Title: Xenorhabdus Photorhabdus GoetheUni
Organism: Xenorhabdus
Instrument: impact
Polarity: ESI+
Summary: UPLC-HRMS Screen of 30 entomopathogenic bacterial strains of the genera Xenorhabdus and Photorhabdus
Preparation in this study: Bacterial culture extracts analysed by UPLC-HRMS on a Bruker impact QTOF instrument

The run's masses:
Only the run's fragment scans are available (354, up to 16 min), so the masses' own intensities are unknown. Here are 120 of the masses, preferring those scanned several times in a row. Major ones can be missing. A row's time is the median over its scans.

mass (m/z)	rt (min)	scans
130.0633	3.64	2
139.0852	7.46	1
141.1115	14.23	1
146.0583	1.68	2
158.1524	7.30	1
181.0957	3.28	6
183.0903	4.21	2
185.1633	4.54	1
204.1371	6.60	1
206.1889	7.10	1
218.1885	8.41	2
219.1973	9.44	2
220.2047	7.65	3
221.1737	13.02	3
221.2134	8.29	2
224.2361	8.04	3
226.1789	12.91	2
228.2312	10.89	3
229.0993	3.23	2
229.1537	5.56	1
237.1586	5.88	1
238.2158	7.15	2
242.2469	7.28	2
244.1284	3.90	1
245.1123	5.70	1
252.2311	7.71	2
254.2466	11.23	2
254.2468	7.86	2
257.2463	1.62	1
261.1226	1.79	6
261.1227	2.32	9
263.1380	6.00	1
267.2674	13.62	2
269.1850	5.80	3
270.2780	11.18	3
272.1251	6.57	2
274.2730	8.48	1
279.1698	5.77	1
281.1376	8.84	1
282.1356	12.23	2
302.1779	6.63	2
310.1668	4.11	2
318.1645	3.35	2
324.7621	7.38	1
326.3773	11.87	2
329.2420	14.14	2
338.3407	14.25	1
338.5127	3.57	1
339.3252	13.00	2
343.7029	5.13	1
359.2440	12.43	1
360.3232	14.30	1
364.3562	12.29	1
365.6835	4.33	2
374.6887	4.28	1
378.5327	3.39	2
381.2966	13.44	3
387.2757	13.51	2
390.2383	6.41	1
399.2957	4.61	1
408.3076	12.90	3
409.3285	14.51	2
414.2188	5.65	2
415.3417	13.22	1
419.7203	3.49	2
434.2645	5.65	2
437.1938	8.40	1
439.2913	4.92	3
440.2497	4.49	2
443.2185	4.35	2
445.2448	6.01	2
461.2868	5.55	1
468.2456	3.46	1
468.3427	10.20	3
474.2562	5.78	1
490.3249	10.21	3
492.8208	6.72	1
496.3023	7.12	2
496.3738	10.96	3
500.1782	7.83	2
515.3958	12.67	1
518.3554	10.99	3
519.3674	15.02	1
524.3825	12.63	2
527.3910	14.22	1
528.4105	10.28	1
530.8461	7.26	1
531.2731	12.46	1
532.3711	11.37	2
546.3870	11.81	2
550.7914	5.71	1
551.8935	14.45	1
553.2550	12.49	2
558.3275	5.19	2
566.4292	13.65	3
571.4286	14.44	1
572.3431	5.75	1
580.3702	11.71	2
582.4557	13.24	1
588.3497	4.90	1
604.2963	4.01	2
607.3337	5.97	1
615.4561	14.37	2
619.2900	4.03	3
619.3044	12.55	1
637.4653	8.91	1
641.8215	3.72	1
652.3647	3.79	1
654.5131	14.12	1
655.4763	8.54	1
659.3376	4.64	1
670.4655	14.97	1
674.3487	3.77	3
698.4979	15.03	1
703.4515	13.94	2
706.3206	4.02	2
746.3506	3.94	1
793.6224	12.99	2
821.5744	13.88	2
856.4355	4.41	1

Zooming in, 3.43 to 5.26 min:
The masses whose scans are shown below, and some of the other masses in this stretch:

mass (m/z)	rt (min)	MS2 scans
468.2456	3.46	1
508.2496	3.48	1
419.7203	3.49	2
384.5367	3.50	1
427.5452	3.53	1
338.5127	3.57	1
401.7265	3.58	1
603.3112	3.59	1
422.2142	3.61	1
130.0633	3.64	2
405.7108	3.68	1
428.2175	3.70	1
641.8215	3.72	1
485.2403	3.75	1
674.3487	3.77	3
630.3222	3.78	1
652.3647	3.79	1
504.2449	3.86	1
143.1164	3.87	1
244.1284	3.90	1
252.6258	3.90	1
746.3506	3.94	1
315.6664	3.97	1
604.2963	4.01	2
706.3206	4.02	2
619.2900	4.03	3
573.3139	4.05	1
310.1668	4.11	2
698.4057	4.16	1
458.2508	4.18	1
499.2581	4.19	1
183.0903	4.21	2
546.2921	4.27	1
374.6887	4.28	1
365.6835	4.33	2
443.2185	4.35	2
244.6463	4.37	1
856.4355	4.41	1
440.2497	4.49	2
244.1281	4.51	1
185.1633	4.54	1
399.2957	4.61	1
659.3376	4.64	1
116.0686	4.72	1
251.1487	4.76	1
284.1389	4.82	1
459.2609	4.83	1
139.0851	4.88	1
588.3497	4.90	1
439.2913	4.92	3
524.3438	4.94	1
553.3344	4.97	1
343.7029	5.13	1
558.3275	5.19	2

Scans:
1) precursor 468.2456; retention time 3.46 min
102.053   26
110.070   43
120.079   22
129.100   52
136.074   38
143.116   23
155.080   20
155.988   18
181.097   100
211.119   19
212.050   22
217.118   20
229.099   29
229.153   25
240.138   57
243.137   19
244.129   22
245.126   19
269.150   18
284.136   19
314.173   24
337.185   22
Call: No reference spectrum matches. Tentative formulas, best first: C26H34N3O5+ 0.12. Small ions: 102.053 C4H8NO2+.

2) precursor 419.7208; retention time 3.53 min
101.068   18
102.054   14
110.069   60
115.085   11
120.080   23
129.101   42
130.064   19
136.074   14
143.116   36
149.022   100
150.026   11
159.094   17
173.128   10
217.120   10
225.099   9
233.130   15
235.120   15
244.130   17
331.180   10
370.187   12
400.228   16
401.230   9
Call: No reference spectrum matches. No confident formula. Small ions: 115.085 C5H11N2O+, 102.054 C4H8NO2+, 101.068 C4H9N2O+.

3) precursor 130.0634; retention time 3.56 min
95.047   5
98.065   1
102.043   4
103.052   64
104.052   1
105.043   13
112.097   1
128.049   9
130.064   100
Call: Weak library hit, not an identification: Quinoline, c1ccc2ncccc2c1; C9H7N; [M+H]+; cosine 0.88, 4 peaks. Tentative formulas, best first: C9H8N+ 0.77. Precursor loses HCN to 103.052.

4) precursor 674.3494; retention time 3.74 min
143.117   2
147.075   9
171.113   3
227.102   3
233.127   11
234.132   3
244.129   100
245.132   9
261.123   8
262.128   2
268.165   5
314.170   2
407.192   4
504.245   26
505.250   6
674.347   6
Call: Fragment formulas: 233.127 C13H17N2O2+, 147.075 C5H11N2O3+. Likely formula C32H47N7O9 ([M+H]+, ion C32H48N7O9+). Estimated probability 0.98.
Structure candidates for C32H47N7O9 [M+H]+, most likely first:
0.45 CC(N)C(=O)NC(C(=O)N1CCCC1C(=O)NC(Cc1ccc(O)cc1)C(=O)N1CCCC1C(=O)NC(CCC(N)=O)C(=O)O)C(C)C
0.55 none of these

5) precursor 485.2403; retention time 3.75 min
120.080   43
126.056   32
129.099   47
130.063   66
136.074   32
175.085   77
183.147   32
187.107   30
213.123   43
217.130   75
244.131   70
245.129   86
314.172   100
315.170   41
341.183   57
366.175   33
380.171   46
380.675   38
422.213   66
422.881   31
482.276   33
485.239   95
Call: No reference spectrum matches. No confident formula.

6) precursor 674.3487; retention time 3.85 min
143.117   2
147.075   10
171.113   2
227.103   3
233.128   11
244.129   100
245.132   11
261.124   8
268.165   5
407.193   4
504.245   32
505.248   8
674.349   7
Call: Likely formula C32H47N7O9 ([M+H]+, ion C32H48N7O9+). Estimated probability 0.98.
Structure candidates for C32H47N7O9 [M+H]+, most likely first:
0.45 CC(N)C(=O)NC(C(=O)N1CCCC1C(=O)NC(Cc1ccc(O)cc1)C(=O)N1CCCC1C(=O)NC(CCC(N)=O)C(=O)O)C(C)C
0.55 none of these

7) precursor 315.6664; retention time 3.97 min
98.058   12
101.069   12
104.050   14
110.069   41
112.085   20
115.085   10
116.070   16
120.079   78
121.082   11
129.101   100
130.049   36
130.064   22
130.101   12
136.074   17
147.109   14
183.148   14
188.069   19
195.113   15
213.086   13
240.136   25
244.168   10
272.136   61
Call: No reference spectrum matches. No confident formula. Small ions: 115.085 C5H11N2O+, 101.069 C4H9N2O+.

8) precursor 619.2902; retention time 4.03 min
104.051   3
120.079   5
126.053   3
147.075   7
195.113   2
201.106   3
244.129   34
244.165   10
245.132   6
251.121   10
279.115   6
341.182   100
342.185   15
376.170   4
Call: Assigned ions: 147.075 C5H11N2O3+, 120.079 C8H10N+. Likely formula C29H42N6O7S ([M+H]+, ion C29H43N6O7S+). Estimated probability 0.95.
Structure candidates for C29H42N6O7S [M+H]+, most likely first:
0.22 CSCCC(N)C(=O)NC(Cc1ccccc1)C(=O)N1CCCC1C(=O)N1CCCC1C(=O)NC(CCC(N)=O)C(=O)O (in silico)
0.78 none of these

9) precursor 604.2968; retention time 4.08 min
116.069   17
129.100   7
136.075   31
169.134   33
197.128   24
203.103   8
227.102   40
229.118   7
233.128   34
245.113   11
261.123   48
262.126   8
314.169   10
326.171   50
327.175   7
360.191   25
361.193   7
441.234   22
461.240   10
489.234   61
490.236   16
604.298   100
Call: Peaks explained: 489.234 C24H33N4O7+, 169.134 C9H17N2O+, 136.075 C8H10NO+, 129.100 C6H13N2O+, 116.069 C5H10NO2+. [M+H]+ of C29H41N5O9; probably beta-casochemotide-1, CC(C)C(NC(=O)C1CCCN1C(=O)C(N)Cc1ccc(O)cc1)C(=O)NC(CCC(=O)O)C(=O)N1CCCC1C(=O)O or a near isomer. Estimated probability 0.73. Class: Polypeptides.

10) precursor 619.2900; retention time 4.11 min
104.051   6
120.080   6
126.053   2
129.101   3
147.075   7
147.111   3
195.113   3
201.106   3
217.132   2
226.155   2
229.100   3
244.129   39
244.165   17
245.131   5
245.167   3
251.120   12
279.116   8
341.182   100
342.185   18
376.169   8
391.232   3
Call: Peaks explained: 147.075 C5H11N2O3+, 120.080 C8H10N+, 104.051 C4H10NS+. Likely formula C29H42N6O7S ([M+H]+, ion C29H43N6O7S+). Estimated probability 0.94. Class: Polypeptides.
Structure candidates for C29H42N6O7S [M+H]+, most likely first:
0.22 CSCCC(N)C(=O)NC(Cc1ccccc1)C(=O)N1CCCC1C(=O)N1CCCC1C(=O)NC(CCC(N)=O)C(=O)O (in silico)
0.78 none of these

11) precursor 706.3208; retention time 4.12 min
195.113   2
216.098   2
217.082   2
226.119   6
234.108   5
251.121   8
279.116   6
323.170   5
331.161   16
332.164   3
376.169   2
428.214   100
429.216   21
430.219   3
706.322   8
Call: Likely formula C32H47N7O9S ([M+H]+, ion C32H48N7O9S+). Estimated probability 0.99. Class: Polypeptides.
Structure candidates for C32H47N7O9S [M+H]+, most likely first:
0.21 CSCCC(N)C(=O)NC(Cc1ccccc1)C(=O)N1CCCC1C(=O)N1CCCC1C(=O)NC(CCC(N)=O)C(=O)NC(CO)C(=O)O (in silico)
0.79 none of these

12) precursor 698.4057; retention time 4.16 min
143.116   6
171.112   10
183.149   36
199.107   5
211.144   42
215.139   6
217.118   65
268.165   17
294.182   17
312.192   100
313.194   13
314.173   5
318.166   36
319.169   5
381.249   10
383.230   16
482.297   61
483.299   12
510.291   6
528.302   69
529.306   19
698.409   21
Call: Fragments: 199.107 C9H15N2O3+, 183.149 C10H19N2O+, 171.112 C8H15N2O2+, 143.116 C7H15N2O+. Likely formula C32H55N7O10 ([M+H]+, ion C32H56N7O10+). Estimated probability 0.99.

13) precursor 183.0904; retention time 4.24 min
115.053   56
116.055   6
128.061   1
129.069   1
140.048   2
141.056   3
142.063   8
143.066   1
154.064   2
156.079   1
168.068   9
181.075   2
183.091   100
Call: Peaks explained: 142.063 C10H8N+, 115.053 C9H7+. [M+H]+ of C12H10N2: Harman, Cc1nccc2c1[nH]c1ccccc12. Estimated probability 0.92.
Structure candidates for C12H10N2 [M+H]+, most likely first:
0.92 Harman, Cc1nccc2c1[nH]c1ccccc12
0.08 none of these

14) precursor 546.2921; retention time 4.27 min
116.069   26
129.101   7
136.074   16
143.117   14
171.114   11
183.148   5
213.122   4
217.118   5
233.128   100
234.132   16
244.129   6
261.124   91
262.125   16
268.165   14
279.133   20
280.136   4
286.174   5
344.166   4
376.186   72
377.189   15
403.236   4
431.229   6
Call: Assigned product ions: 183.148 C10H19N2O+, 171.114 C13H15+, 143.117 C7H15N2O+, 136.074 C8H10NO+, 129.101 C6H13N2O+, 116.069 C5H10NO2+. Likely formula C27H39N5O7 ([M+H]+, ion C27H40N5O7+). Estimated probability 0.98.
Structure candidates for C27H39N5O7 [M+H]+, most likely first:
0.09 CC(N)C(=O)NC(C(=O)N1CCCC1C(=O)NC(Cc1ccc(O)cc1)C(=O)N1CCCC1C(=O)O)C(C)C
0.03 CCC(C)C(NC(=O)CN)C(=O)N1CCCC1C(=O)NC(Cc1ccc(O)cc1)C(=O)N1CCCC1C(=O)O (in silico)
0.88 none of these

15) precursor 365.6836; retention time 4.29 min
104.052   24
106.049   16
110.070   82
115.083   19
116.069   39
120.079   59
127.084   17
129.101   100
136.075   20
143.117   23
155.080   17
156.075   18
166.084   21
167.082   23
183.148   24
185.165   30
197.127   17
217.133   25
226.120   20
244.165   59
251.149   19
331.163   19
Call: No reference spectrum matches. No confident formula. Small ions: 116.069 C5H10NO2+, 106.049 C3H8NO3+.

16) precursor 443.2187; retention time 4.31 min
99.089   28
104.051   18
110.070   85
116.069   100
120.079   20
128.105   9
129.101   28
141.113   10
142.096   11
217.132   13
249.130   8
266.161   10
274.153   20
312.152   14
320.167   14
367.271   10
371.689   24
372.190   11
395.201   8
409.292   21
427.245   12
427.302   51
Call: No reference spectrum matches. No confident formula. Small ions: 116.069 C5H10NO2+, 99.089 C5H11N2+.

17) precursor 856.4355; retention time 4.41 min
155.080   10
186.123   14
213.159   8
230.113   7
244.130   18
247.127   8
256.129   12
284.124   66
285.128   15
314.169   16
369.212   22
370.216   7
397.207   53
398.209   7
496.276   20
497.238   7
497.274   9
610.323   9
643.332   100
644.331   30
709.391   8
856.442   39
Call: Likely formula C37H61N9O14 ([M+H]+, ion C37H62N9O14+). Estimated probability 0.83.
Structure candidates for C37H61N9O14 [M+H]+, most likely first:
0.07 CCC(C)C(NC(=O)C(CCC(=O)O)NC(=O)CNC(=O)C1CCCN1C(=O)C(NC(=O)C(N)CC(N)=O)C(C)C)C(=O)NC(C(=O)NC(CCC(=O)O)C(=O)O)C(C)C (in silico)
0.04 CC(C)CC(NC(=O)C(CCC(=O)O)NC(=O)CNC(=O)C1CCCN1C(=O)C(NC(=O)C(N)CC(N)=O)C(C)C)C(=O)NC(C(=O)NC(CCC(=O)O)C(=O)O)C(C)C (in silico)
0.89 none of these

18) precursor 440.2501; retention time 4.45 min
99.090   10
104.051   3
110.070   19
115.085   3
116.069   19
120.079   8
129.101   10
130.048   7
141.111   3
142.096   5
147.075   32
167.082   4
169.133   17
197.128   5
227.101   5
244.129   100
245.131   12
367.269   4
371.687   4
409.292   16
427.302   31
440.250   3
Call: Tentative composition C20H34N5O6+. Estimated probability 0.67.
Structure candidates for C20H33N5O6 [M+H]+, most likely first:
0.19 CC(C)C(NC(=O)C1CCCN1)C(=O)N1CCCC1C(=O)NC(CCC(N)=O)C(=O)O (in silico)
0.81 none of these

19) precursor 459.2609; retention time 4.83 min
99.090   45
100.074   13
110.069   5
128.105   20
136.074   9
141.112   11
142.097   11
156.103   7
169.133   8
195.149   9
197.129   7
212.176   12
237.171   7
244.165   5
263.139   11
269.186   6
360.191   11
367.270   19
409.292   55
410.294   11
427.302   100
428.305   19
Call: Tentative composition C24H35N4O5+. This scan alone may not settle the call. Much of the strong signal is not assigned to this ion.

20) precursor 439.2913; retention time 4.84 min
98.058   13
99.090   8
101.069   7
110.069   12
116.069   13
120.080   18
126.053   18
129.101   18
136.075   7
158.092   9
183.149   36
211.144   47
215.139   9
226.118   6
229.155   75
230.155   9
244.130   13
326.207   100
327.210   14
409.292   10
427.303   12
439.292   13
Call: Peaks explained: 229.155 C16H21O+, 183.149 C10H19N2O+, 129.101 C6H13N2O+, 126.053 C6H8NO2+. Likely formula C22H38N4O5 ([M+H]+, ion C22H39N4O5+). Estimated probability 0.92.
Structure candidates for C22H38N4O5 [M+H]+, most likely first:
0.09 CC(C)CC(N)C(=O)N1CCCC1C(=O)N1CCCC1C(=O)NC(CC(C)C)C(=O)O
0.07 CCC(C)C(N)C(=O)N1CCCC1C(=O)N1CCCC1C(=O)NC(CC(C)C)C(=O)O (in silico)
0.04 CCC(C)C(NC(=O)C1CCCN1C(=O)C1CCCN1C(=O)C(N)CC(C)C)C(=O)O (in silico)
0.04 CCC(C)C(N)C(=O)N1CCCC1C(=O)N1CCCC1C(=O)NC(C(=O)O)C(C)CC (in silico)
0.76 none of these

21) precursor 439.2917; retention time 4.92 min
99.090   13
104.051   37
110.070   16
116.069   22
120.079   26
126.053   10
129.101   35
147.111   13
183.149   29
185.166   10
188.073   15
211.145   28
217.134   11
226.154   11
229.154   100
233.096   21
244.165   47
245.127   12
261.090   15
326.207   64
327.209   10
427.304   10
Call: Likely formula C22H38N4O5 ([M+H]+, ion C22H39N4O5+). This scan alone may not settle the call. Estimated probability 0.85.

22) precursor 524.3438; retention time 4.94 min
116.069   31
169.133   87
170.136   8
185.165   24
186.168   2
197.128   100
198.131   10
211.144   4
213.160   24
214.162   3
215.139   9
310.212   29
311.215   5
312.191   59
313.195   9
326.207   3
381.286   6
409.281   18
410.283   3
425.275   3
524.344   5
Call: Fragments: 197.128 C10H17N2O2+, 169.133 C9H17N2O+. Likely formula C26H45N5O6 ([M+H]+, ion C26H46N5O6+). Estimated probability 1.00.
Structure candidates for C26H45N5O6 [M+H]+, most likely first:
0.45 CC(C)CC(NC(=O)C(N)C(C)C)C(=O)N1CCCC1C(=O)NC(C(=O)N1CCCC1C(=O)O)C(C)C
0.05 CCC(C)C(NC(=O)C(N)C(C)C)C(=O)N1CCCC1C(=O)NC(C(=O)N1CCCC1C(=O)O)C(C)C (in silico)
0.50 none of these

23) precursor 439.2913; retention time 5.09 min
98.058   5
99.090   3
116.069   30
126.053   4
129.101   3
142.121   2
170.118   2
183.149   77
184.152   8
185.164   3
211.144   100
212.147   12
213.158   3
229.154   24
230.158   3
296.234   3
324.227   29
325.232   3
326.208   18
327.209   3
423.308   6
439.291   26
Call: Assigned product ions: 183.149 C10H19N2O+, 116.069 C5H10NO2+, 98.058 C5H8NO+. Likely formula C22H38N4O5 ([M+H]+, ion C22H39N4O5+). Estimated probability 0.96. Class: Polypeptides.
Structure candidates for C22H38N4O5 [M+H]+, most likely first:
0.07 CC(C)CC(N)C(=O)N1CCCC1C(=O)NC(CC(C)C)C(=O)N1CCCC1C(=O)O (in silico)
0.04 CCC(C)C(N)C(=O)N1CCCC1C(=O)NC(CC(C)C)C(=O)N1CCCC1C(=O)O (in silico)
0.03 CCC(C)C(NC(=O)C1CCCN1C(=O)C(N)CC(C)C)C(=O)N1CCCC1C(=O)O (in silico)
0.86 none of these

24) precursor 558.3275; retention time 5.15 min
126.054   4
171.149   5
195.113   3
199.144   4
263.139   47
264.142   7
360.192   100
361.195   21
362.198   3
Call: Fragments: 360.192 C19H26N3O4+, 171.149 C9H19N2O+. [M+H]+ of C29H43N5O6; probably CC(C)C(N)C(=O)NC(C(=O)N1CCCC1C(=O)N1CCCC1C(=O)NC(Cc1ccccc1)C(=O)O)C(C)C or a near isomer. Estimated probability 0.79.

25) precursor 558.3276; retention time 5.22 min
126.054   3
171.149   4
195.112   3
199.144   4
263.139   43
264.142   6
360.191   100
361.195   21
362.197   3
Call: Peaks explained: 360.191 C19H26N3O4+, 171.149 C9H19N2O+. [M+H]+ of C29H43N5O6; probably CC(C)C(N)C(=O)NC(C(=O)N1CCCC1C(=O)N1CCCC1C(=O)NC(Cc1ccccc1)C(=O)O)C(C)C or a near isomer. Estimated probability 0.79.

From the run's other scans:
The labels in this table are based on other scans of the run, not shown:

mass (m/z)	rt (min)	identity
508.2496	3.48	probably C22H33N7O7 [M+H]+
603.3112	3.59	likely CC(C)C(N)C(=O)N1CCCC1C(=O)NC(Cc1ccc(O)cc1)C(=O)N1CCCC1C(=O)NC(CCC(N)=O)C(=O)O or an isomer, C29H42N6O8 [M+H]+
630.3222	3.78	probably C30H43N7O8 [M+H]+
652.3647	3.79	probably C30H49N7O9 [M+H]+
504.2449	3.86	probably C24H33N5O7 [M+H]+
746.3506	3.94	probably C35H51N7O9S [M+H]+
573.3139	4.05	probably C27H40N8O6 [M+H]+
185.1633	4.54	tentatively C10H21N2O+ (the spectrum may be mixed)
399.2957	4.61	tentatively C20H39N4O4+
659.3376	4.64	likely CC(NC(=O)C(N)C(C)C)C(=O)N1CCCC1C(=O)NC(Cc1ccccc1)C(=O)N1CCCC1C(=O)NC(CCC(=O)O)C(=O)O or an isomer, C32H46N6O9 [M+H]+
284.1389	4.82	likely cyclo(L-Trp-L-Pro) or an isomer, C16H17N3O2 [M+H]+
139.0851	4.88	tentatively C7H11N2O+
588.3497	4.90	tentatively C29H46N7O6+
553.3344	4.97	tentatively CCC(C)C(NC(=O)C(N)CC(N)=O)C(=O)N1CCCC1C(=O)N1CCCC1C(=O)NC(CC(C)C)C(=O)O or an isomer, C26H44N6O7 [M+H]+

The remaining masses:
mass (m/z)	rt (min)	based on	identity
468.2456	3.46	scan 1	unknown
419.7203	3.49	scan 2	unknown
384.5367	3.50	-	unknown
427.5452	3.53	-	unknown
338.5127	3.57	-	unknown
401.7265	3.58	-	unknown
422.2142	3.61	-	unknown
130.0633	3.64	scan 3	unknown
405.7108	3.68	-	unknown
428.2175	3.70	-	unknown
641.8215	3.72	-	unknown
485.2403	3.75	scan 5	unknown
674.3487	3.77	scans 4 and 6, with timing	probably C32H47N7O9 [M+H]+, though it may just be [M+Na]+ of the molecule that gives 652.3647 (C30H49N7O9)
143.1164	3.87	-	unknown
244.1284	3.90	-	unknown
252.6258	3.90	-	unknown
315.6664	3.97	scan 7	unknown
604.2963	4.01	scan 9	likely beta-casochemotide-1 or an isomer, C29H41N5O9 [M+H]+
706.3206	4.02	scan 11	probably C32H47N7O9S [M+H]+
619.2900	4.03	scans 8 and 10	probably C29H42N6O7S [M+H]+
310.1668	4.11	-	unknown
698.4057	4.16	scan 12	probably C32H55N7O10 [M+H]+
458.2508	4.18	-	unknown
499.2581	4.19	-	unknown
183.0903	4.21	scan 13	Harman, C12H10N2 [M+H]+
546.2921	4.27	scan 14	probably C27H39N5O7 [M+H]+
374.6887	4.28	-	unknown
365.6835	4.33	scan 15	unknown
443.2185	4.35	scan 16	unknown
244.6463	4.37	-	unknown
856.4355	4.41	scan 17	probably C37H61N9O14 [M+H]+
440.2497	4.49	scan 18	tentatively C20H34N5O6+
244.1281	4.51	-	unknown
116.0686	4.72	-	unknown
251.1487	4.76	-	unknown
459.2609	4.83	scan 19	tentatively C24H35N4O5+ (the spectrum may be mixed)
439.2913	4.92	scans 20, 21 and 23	probably C22H38N4O5 [M+H]+
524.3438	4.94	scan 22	probably C26H45N5O6 [M+H]+
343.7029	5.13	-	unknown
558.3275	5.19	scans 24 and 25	likely CC(C)C(N)C(=O)NC(C(=O)N1CCCC1C(=O)N1CCCC1C(=O)NC(Cc1ccccc1)C(=O)O)C(C)C or an isomer, C29H43N5O6 [M+H]+